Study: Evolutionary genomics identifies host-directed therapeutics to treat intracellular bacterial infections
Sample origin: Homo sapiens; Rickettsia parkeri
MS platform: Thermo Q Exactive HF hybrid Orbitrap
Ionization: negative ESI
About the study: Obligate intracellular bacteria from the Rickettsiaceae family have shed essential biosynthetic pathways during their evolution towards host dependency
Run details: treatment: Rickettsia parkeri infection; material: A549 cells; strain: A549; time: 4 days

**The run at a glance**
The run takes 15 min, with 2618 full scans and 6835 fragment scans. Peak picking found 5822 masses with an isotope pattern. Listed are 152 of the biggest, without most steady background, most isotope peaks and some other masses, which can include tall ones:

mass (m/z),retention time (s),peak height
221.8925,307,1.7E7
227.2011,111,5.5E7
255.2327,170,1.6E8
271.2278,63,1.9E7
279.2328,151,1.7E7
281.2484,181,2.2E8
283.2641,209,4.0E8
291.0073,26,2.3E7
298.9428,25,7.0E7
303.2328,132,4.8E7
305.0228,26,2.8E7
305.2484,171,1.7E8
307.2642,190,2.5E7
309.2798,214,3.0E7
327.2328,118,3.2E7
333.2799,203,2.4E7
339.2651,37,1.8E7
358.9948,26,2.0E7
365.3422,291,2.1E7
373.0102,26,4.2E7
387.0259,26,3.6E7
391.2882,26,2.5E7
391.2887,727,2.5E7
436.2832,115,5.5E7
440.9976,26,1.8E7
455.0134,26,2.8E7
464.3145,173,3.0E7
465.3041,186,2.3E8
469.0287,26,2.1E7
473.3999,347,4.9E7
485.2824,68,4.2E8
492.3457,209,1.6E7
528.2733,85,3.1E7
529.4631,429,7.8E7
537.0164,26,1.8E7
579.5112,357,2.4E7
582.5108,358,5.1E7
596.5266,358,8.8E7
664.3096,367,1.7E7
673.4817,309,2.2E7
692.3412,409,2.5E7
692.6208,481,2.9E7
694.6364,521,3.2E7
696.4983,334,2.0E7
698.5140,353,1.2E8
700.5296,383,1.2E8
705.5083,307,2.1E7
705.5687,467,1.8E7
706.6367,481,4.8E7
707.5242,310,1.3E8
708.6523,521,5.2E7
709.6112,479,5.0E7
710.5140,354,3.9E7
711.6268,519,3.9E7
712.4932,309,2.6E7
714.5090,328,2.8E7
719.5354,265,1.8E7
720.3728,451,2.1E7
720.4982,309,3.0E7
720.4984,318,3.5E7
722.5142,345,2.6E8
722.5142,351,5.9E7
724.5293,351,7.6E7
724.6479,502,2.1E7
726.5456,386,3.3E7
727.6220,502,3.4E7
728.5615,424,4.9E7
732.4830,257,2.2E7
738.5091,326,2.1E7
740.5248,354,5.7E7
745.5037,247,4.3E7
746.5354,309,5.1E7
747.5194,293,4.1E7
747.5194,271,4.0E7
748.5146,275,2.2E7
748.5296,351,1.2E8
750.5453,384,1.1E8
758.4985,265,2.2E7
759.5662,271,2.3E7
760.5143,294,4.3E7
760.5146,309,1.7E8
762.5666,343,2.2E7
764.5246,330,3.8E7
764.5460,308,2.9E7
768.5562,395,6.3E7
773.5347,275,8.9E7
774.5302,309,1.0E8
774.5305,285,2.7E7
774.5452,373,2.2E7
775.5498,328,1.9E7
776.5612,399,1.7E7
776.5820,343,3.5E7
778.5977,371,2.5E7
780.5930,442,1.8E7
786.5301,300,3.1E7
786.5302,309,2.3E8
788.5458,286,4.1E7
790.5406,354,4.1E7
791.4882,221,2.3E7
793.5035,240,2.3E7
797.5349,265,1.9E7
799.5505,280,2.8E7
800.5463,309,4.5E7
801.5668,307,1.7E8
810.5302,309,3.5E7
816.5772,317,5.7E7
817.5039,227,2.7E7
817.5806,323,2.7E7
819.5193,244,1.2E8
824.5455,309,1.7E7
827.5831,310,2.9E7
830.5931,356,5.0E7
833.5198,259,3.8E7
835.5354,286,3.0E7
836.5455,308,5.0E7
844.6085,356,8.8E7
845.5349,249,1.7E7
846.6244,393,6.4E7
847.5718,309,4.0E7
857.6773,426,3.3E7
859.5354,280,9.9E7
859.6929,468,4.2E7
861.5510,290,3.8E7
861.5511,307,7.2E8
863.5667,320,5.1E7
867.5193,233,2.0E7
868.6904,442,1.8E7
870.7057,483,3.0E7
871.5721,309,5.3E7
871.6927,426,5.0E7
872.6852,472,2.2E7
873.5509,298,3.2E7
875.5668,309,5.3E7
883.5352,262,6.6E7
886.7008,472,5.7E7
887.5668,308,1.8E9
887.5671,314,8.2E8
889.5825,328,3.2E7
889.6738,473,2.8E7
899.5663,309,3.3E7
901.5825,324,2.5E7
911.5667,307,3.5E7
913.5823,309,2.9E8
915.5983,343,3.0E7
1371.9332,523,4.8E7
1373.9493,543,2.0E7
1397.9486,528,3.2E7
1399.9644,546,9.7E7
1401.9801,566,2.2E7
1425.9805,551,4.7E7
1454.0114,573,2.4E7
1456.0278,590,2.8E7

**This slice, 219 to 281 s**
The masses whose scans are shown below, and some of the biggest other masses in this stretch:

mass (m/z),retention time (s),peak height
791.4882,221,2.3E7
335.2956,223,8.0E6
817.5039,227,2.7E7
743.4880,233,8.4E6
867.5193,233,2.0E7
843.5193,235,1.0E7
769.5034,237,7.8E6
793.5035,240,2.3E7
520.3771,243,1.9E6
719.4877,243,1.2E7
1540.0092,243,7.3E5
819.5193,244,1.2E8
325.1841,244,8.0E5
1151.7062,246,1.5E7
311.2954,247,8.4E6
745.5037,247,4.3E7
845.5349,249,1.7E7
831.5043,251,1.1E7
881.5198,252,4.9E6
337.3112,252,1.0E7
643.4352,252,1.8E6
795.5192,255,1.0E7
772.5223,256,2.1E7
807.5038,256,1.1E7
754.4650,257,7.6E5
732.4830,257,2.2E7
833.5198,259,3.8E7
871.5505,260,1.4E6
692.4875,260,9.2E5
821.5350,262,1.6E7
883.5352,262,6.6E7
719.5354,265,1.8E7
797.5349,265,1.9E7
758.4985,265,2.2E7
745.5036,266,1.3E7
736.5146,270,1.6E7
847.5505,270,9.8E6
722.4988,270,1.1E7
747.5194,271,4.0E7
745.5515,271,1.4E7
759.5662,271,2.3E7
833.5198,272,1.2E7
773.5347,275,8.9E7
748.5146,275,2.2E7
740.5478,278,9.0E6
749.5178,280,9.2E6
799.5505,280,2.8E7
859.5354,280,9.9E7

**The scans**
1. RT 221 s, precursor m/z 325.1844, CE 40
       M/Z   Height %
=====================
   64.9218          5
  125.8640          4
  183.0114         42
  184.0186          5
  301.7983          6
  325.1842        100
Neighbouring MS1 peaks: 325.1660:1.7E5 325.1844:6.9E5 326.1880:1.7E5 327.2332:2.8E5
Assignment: [M-H]- of C18H30O3S; a weak lead is 4-dodecan-3-ylbenzenesulfonic acid, CCCCCCCCCC(CC)c1ccc(S(=O)(=O)O)cc1 or something close to it. Likely class: Benzene and substituted derivatives. This scan alone may not settle the call.
Peak assignments:
- 183.0114 C8H7O3S-
- 325.1842 C18H29O3S- precursor
Possible structures for C18H30O3S [M-H]- (probability):
- 4-dodecan-3-ylbenzenesulfonic acid, CCCCCCCCCC(CC)c1ccc(S(=O)(=O)O)cc1: 0.22
- Dodecylbenzenesulfonic acid, CCCCCCCCCCCCc1ccc(S(=O)(=O)O)cc1: 0.07
- 4-dodecan-4-ylbenzenesulfonic acid, CCCCCCCCC(CCC)c1ccc(S(=O)(=O)O)cc1: 0.05
- 4-dodecan-6-ylbenzenesulfonic acid, CCCCCCC(CCCCC)c1ccc(S(=O)(=O)O)cc1: 0.05
- 4-dodecan-5-ylbenzenesulfonic acid, CCCCCCCC(CCCC)c1ccc(S(=O)(=O)O)cc1: 0.05
- other: 0.56

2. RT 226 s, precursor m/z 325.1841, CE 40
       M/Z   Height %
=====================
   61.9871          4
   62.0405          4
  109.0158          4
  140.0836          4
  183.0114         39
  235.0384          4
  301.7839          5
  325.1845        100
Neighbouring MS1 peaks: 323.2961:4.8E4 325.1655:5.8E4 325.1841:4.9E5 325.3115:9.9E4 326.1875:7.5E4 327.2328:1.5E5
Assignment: Ion formula C18H29O3S-; adduct and structure open. Likely class: Benzene and substituted derivatives. This scan alone may not settle the call.
Peak assignments:
- 183.0114 C8H7O3S-
- 325.1845 C18H29O3S- precursor

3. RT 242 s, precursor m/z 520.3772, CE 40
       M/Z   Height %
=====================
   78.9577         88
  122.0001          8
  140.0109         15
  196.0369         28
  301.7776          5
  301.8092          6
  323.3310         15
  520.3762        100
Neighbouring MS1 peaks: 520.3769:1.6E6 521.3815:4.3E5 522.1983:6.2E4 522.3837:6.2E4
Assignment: Ion formula C27H55NO6P-; adduct and structure open.

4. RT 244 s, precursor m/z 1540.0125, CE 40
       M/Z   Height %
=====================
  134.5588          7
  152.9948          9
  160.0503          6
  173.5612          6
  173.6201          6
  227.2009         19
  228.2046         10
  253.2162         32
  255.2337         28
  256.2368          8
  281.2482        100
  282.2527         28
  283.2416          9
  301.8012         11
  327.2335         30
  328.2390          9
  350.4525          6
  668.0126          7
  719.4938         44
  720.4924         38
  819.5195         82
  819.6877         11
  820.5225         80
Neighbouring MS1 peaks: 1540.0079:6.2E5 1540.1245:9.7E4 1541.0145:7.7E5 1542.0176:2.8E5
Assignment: Best ion formula, uncertain: C84H149O20P2-. Another ion of the same compound would help confirm this. Much of the strong signal is not assigned to this ion.

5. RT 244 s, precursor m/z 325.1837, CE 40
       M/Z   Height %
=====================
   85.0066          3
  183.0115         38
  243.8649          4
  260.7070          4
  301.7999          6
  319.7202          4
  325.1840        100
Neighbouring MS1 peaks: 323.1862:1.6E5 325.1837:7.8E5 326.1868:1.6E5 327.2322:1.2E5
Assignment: [M-H]- of C18H30O3S; a weak lead is 4-dodecan-6-ylbenzenesulfonic acid, CCCCCCC(CCCCC)c1ccc(S(=O)(=O)O)cc1 or something close to it. Likely class: Benzene and substituted derivatives. This scan alone may not settle the call.
Peak assignments:
- 183.0115 C8H7O3S-
- 325.1840 C18H29O3S- precursor

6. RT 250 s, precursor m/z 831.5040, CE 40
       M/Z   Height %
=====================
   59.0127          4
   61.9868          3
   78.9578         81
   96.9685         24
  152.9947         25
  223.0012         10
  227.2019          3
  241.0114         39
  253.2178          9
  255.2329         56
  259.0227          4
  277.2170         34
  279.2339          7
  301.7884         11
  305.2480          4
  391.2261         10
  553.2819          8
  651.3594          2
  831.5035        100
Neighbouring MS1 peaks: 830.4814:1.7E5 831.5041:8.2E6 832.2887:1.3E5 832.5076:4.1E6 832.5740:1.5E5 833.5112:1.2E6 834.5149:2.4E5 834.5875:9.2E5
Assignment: [M-H]- of PI 16:0_18:3, C43H77O13P (rule-based lipid annotation).
Peak assignments:
- 152.9947 C3H6O5P-
- 223.0012 C6H8O7P-
- 241.0114 C6H10O8P-
- 253.2178 C16H29O2-
- 255.2329 C16H31O2-
- 259.0227 C6H12O9P-
- 277.2170 C18H29O2-
- 305.2480 C20H33O2-
- 391.2261 C19H36O6P-
- 831.5035 C43H76O13P- precursor

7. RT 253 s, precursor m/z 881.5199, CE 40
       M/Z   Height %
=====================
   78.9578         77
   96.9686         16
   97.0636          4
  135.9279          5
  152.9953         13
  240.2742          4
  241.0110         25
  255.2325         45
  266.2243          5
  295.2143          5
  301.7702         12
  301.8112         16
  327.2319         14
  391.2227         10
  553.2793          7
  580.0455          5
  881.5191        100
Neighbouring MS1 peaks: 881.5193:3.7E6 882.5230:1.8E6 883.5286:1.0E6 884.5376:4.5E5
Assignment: Lipid: PI 16:0_22:6 (C47H79O13P, [M-H]-).
Peak assignments:
- 96.9686 H2O4P-
- 152.9953 C3H6O5P-
- 241.0110 C6H10O8P-
- 255.2325 C16H31O2-
- 327.2319 C22H31O2-
- 881.5191 C47H78O13P- precursor

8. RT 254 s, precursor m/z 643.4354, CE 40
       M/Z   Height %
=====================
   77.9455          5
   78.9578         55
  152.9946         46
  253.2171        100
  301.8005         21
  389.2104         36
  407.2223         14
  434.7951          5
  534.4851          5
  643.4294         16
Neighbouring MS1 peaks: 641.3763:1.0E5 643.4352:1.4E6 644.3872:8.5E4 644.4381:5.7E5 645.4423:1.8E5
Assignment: The fragments point to phosphatidic acid: PA 16:1_16:1, C35H65O8P, [M-H]-.
Peak assignments:
- 152.9946 C3H6O5P-
- 253.2171 C16H29O2-
- 389.2104 C19H34O6P-
- 643.4294 C35H64O8P- precursor

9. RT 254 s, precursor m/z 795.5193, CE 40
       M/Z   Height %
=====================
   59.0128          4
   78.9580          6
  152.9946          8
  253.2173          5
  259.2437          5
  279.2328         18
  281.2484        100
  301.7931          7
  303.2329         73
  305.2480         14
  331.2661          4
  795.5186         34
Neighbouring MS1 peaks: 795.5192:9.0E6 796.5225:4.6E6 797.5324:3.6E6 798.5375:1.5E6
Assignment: Fragments are those of a phosphatidylglycerol (or its isomer BMP). Mass fits PG 18:1_20:4, C44H77O10P, as [M-H]-.
Peak assignments:
- 59.0128 C2H3O2-
- 78.9580 O3P-
- 253.2173 C16H29O2-
- 259.2437 C19H31-
- 279.2328 C18H31O2-
- 281.2484 C18H33O2-
- 303.2329 C20H31O2-
- 305.2480 C20H33O2-
- 795.5186 C44H76O10P- precursor

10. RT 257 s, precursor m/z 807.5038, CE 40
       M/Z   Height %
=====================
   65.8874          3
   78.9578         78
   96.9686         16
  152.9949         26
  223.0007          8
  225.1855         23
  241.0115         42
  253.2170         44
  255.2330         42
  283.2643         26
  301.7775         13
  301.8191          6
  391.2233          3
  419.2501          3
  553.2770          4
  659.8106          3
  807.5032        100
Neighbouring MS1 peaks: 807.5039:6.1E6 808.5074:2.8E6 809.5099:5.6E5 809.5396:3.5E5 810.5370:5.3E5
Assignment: PI 32:1, C41H77O13P, [M-H]-; phosphatidylinositol by its class-specific fragments.
Peak assignments:
- 96.9686 H2O4P-
- 152.9949 C3H6O5P-
- 223.0007 C6H8O7P-
- 225.1855 C14H25O2-
- 241.0115 C6H10O8P-
- 253.2170 C16H29O2-
- 255.2330 C16H31O2-
- 283.2643 C18H35O2-
- 553.2770 C25H46O11P-
- 807.5032 C41H76O13P- precursor

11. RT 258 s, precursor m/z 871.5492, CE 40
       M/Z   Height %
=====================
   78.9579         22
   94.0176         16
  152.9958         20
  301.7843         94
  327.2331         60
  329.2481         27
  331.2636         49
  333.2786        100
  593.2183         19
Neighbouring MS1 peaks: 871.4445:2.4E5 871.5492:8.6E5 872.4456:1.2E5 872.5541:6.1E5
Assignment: PG 44:9, C50H81O10P, [M-H]-; phosphatidylglycerol (or its isomer BMP) by its class-specific fragments.
Peak assignments:
- 152.9958 C3H6O5P-
- 327.2331 C22H31O2-
- 329.2481 C22H33O2-
- 331.2636 C22H35O2-
- 333.2786 C22H37O2-

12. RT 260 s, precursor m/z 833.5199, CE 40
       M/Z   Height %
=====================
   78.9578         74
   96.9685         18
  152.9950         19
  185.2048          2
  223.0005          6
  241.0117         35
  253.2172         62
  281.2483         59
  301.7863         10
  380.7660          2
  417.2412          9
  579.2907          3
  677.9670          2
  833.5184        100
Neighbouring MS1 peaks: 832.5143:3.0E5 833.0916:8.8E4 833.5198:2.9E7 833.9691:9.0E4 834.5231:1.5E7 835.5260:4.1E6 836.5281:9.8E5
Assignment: [M-H]- of PI 16:1_18:1, C43H79O13P (rule-based lipid annotation).
Peak assignments:
- 152.9950 C3H6O5P-
- 223.0005 C6H8O7P-
- 241.0117 C6H10O8P-
- 253.2172 C16H29O2-
- 281.2483 C18H33O2-
- 417.2412 C21H38O6P-
- 833.5184 C43H78O13P- precursor

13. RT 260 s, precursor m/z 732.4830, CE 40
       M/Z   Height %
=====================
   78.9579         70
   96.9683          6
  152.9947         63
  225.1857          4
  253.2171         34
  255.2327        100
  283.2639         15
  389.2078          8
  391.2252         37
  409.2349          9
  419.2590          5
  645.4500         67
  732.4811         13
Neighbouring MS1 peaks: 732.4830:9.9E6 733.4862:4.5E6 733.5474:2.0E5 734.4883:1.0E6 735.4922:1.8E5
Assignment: Lipid: PS 16:0_16:1 (C38H72NO10P, [M-H]-).
Peak assignments:
- 152.9947 C3H6O5P-
- 225.1857 C14H25O2-
- 253.2171 C16H29O2-
- 255.2327 C16H31O2-
- 283.2639 C18H35O2-
- 391.2252 C19H36O6P-
- 409.2349 C19H38O7P-
- 645.4500 C35H66O8P- (C3H5NO2 lost)
- 732.4811 C38H71NO10P- precursor

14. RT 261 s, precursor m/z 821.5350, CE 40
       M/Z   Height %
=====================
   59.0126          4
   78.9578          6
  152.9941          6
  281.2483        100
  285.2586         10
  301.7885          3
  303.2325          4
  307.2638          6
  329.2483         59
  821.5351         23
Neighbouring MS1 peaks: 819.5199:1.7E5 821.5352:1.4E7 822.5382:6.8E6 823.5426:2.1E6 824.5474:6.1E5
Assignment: C46H78O10P-; most likely C46H79O10P as [M-H]-. No structure assigned. Likely class: Glycerophospholipids.
Peak assignments:
- 281.2483 C18H33O2-
- 285.2586 C21H33-
- 303.2325 C20H31O2-
- 307.2638 C20H35O2-
- 329.2483 C22H33O2-
- 821.5351 C46H78O10P- precursor

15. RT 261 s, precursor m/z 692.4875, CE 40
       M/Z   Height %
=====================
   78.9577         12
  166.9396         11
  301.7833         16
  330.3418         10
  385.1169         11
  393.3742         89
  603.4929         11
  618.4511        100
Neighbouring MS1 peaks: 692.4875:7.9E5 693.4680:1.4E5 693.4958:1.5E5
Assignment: C36H71NO9P-; most likely C34H68NO7P as [M+CH3COO]-. No structure assigned.
Peak assignments:
- 393.3742 C26H49O2-
- 618.4511 C33H65NO7P- (C3H6O2 lost)

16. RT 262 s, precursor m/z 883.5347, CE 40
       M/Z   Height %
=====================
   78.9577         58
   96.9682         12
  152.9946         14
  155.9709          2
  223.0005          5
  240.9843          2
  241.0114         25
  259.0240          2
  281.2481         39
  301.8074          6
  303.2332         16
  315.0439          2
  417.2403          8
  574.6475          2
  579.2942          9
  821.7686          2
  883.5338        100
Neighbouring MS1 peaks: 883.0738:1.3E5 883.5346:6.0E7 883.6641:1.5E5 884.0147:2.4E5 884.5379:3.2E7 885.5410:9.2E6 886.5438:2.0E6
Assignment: Lipid: PI 18:1_20:4 (C47H81O13P, [M-H]-).
Peak assignments:
- 223.0005 C6H8O7P-
- 241.0114 C6H10O8P-
- 281.2481 C18H33O2-
- 303.2332 C20H31O2-
- 417.2403 C21H38O6P-
- 579.2942 C27H48O11P-
- 883.5338 C47H80O13P- precursor

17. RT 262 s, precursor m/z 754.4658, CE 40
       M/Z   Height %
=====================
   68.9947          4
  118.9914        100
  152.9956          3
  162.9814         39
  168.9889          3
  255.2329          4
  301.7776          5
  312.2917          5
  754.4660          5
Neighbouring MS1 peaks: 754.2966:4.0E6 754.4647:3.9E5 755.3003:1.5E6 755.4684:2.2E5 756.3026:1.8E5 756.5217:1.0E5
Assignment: Elutes with scan 13, and together they fit one molecule, C38H72NO10P, as [M-H]- there and [M+Na-2H]- here. The ion is then C38H70NNaO10P-.

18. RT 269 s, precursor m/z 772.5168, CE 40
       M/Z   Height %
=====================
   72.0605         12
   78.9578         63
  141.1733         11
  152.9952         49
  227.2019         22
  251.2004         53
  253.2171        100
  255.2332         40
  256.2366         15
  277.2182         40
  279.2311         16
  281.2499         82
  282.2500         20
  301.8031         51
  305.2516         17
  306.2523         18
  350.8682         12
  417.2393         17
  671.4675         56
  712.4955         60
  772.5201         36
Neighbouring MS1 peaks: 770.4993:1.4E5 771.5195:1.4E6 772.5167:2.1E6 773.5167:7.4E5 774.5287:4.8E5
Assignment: Lipid: PC 32:3 (C40H74NO8P, [M+HCOO]-).
Peak assignments:
- 152.9952 C3H6O5P-
- 227.2019 C14H27O2-
- 251.2004 C16H27O2-
- 253.2171 C16H29O2-
- 255.2332 C16H31O2-
- 671.4675 C40H66NO5P-•
- 772.5201 C41H75NO10P- precursor

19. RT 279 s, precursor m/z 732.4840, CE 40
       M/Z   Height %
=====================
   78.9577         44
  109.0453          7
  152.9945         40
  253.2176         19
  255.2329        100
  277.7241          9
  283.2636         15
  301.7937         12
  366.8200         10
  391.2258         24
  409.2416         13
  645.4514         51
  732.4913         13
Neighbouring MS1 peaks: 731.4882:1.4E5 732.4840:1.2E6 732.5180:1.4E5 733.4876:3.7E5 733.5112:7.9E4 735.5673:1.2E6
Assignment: Lipid: PS 16:0_16:1 (C38H72NO10P, [M-H]-).
Peak assignments:
- 253.2176 C16H29O2-
- 255.2329 C16H31O2-
- 283.2636 C18H35O2-
- 391.2258 C19H36O6P-

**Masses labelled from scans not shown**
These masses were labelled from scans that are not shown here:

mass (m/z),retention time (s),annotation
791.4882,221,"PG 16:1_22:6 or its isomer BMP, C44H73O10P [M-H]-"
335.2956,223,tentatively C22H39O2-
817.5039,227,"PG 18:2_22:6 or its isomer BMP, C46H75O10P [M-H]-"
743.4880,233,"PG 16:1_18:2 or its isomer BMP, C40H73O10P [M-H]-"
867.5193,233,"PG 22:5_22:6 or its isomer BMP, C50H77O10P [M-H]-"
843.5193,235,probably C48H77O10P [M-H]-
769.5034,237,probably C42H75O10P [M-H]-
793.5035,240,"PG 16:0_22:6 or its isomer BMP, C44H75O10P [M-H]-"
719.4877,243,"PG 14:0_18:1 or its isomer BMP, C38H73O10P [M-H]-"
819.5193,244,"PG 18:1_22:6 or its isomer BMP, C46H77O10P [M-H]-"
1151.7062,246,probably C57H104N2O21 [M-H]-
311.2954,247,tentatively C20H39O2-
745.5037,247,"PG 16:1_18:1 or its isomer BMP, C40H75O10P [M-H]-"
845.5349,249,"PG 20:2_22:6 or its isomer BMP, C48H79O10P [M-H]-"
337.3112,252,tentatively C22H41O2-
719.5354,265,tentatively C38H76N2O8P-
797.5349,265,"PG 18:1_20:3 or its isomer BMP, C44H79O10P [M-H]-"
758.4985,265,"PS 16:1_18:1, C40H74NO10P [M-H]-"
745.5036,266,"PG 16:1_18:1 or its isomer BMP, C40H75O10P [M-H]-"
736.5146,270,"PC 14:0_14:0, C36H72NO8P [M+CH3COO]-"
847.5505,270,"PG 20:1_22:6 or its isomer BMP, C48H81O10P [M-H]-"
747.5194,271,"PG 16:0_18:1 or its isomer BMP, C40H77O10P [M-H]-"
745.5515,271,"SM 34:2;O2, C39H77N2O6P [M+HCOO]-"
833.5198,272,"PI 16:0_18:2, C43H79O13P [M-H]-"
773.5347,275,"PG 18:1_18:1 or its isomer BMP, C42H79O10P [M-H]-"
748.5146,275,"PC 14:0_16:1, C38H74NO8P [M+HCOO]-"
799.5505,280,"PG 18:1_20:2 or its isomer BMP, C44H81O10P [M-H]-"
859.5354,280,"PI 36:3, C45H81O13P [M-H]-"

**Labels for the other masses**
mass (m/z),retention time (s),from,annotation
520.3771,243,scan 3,probably C27H55NO6P-
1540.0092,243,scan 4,tentatively C84H149O20P2- (the spectrum may be mixed)
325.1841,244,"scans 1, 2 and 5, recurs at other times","tentatively 4-dodecan-3-ylbenzenesulfonic acid or an isomer, C18H30O3S [M-H]-, usually a lab contaminant (perhaps background, or a peak's tail)"
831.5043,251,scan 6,"PI 16:0_18:3, C43H77O13P [M-H]-"
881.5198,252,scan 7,"PI 16:0_22:6, C47H79O13P [M-H]-"
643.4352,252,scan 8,"PA 16:1_16:1, C35H65O8P [M-H]-"
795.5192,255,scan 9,"PG 18:1_20:4 or its isomer BMP, C44H77O10P [M-H]-"
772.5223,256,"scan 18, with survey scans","probably an isotope peak of 771.5190, and not the ion that its scan alone suggests"
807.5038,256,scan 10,"PI 32:1, C41H77O13P [M-H]-"
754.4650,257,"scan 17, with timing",probably [M+Na-2H]- of the molecule that gives 732.4830 (PS 16:0_16:1)
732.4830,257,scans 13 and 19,"PS 16:0_16:1, C38H72NO10P [M-H]-"
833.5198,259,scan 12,"PI 16:1_18:1, C43H79O13P [M-H]-"
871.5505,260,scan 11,"PG 44:9 or its isomer BMP, C50H81O10P [M-H]-"
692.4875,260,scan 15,probably C34H68NO7P [M+CH3COO]-
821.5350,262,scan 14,probably C46H79O10P [M-H]-
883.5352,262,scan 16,"PI 18:1_20:4, C47H81O13P [M-H]-"
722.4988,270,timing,probably [M+HCOO]- of the molecule that gives 736.5146 (PC 14:0_14:0)
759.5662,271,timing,probably [M+CH3COO]- of the molecule that gives 745.5515 (SM 34:2;O2)
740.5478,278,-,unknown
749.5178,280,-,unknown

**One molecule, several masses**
- At 257 s, 2 masses probably come from one molecule, PS 16:0_16:1 (C38H72NO10P): 732.4830 [M-H]- and 754.4650 [M+Na-2H]-.
- At 270 s, 2 masses probably come from one molecule, PC 14:0_14:0 (C36H72NO8P): 736.5146 [M+CH3COO]- and 722.4988 [M+HCOO]-.
- At 271 s, 2 masses probably come from one molecule, SM 34:2;O2 (C39H77N2O6P): 745.5515 [M+HCOO]- and 759.5662 [M+CH3COO]-.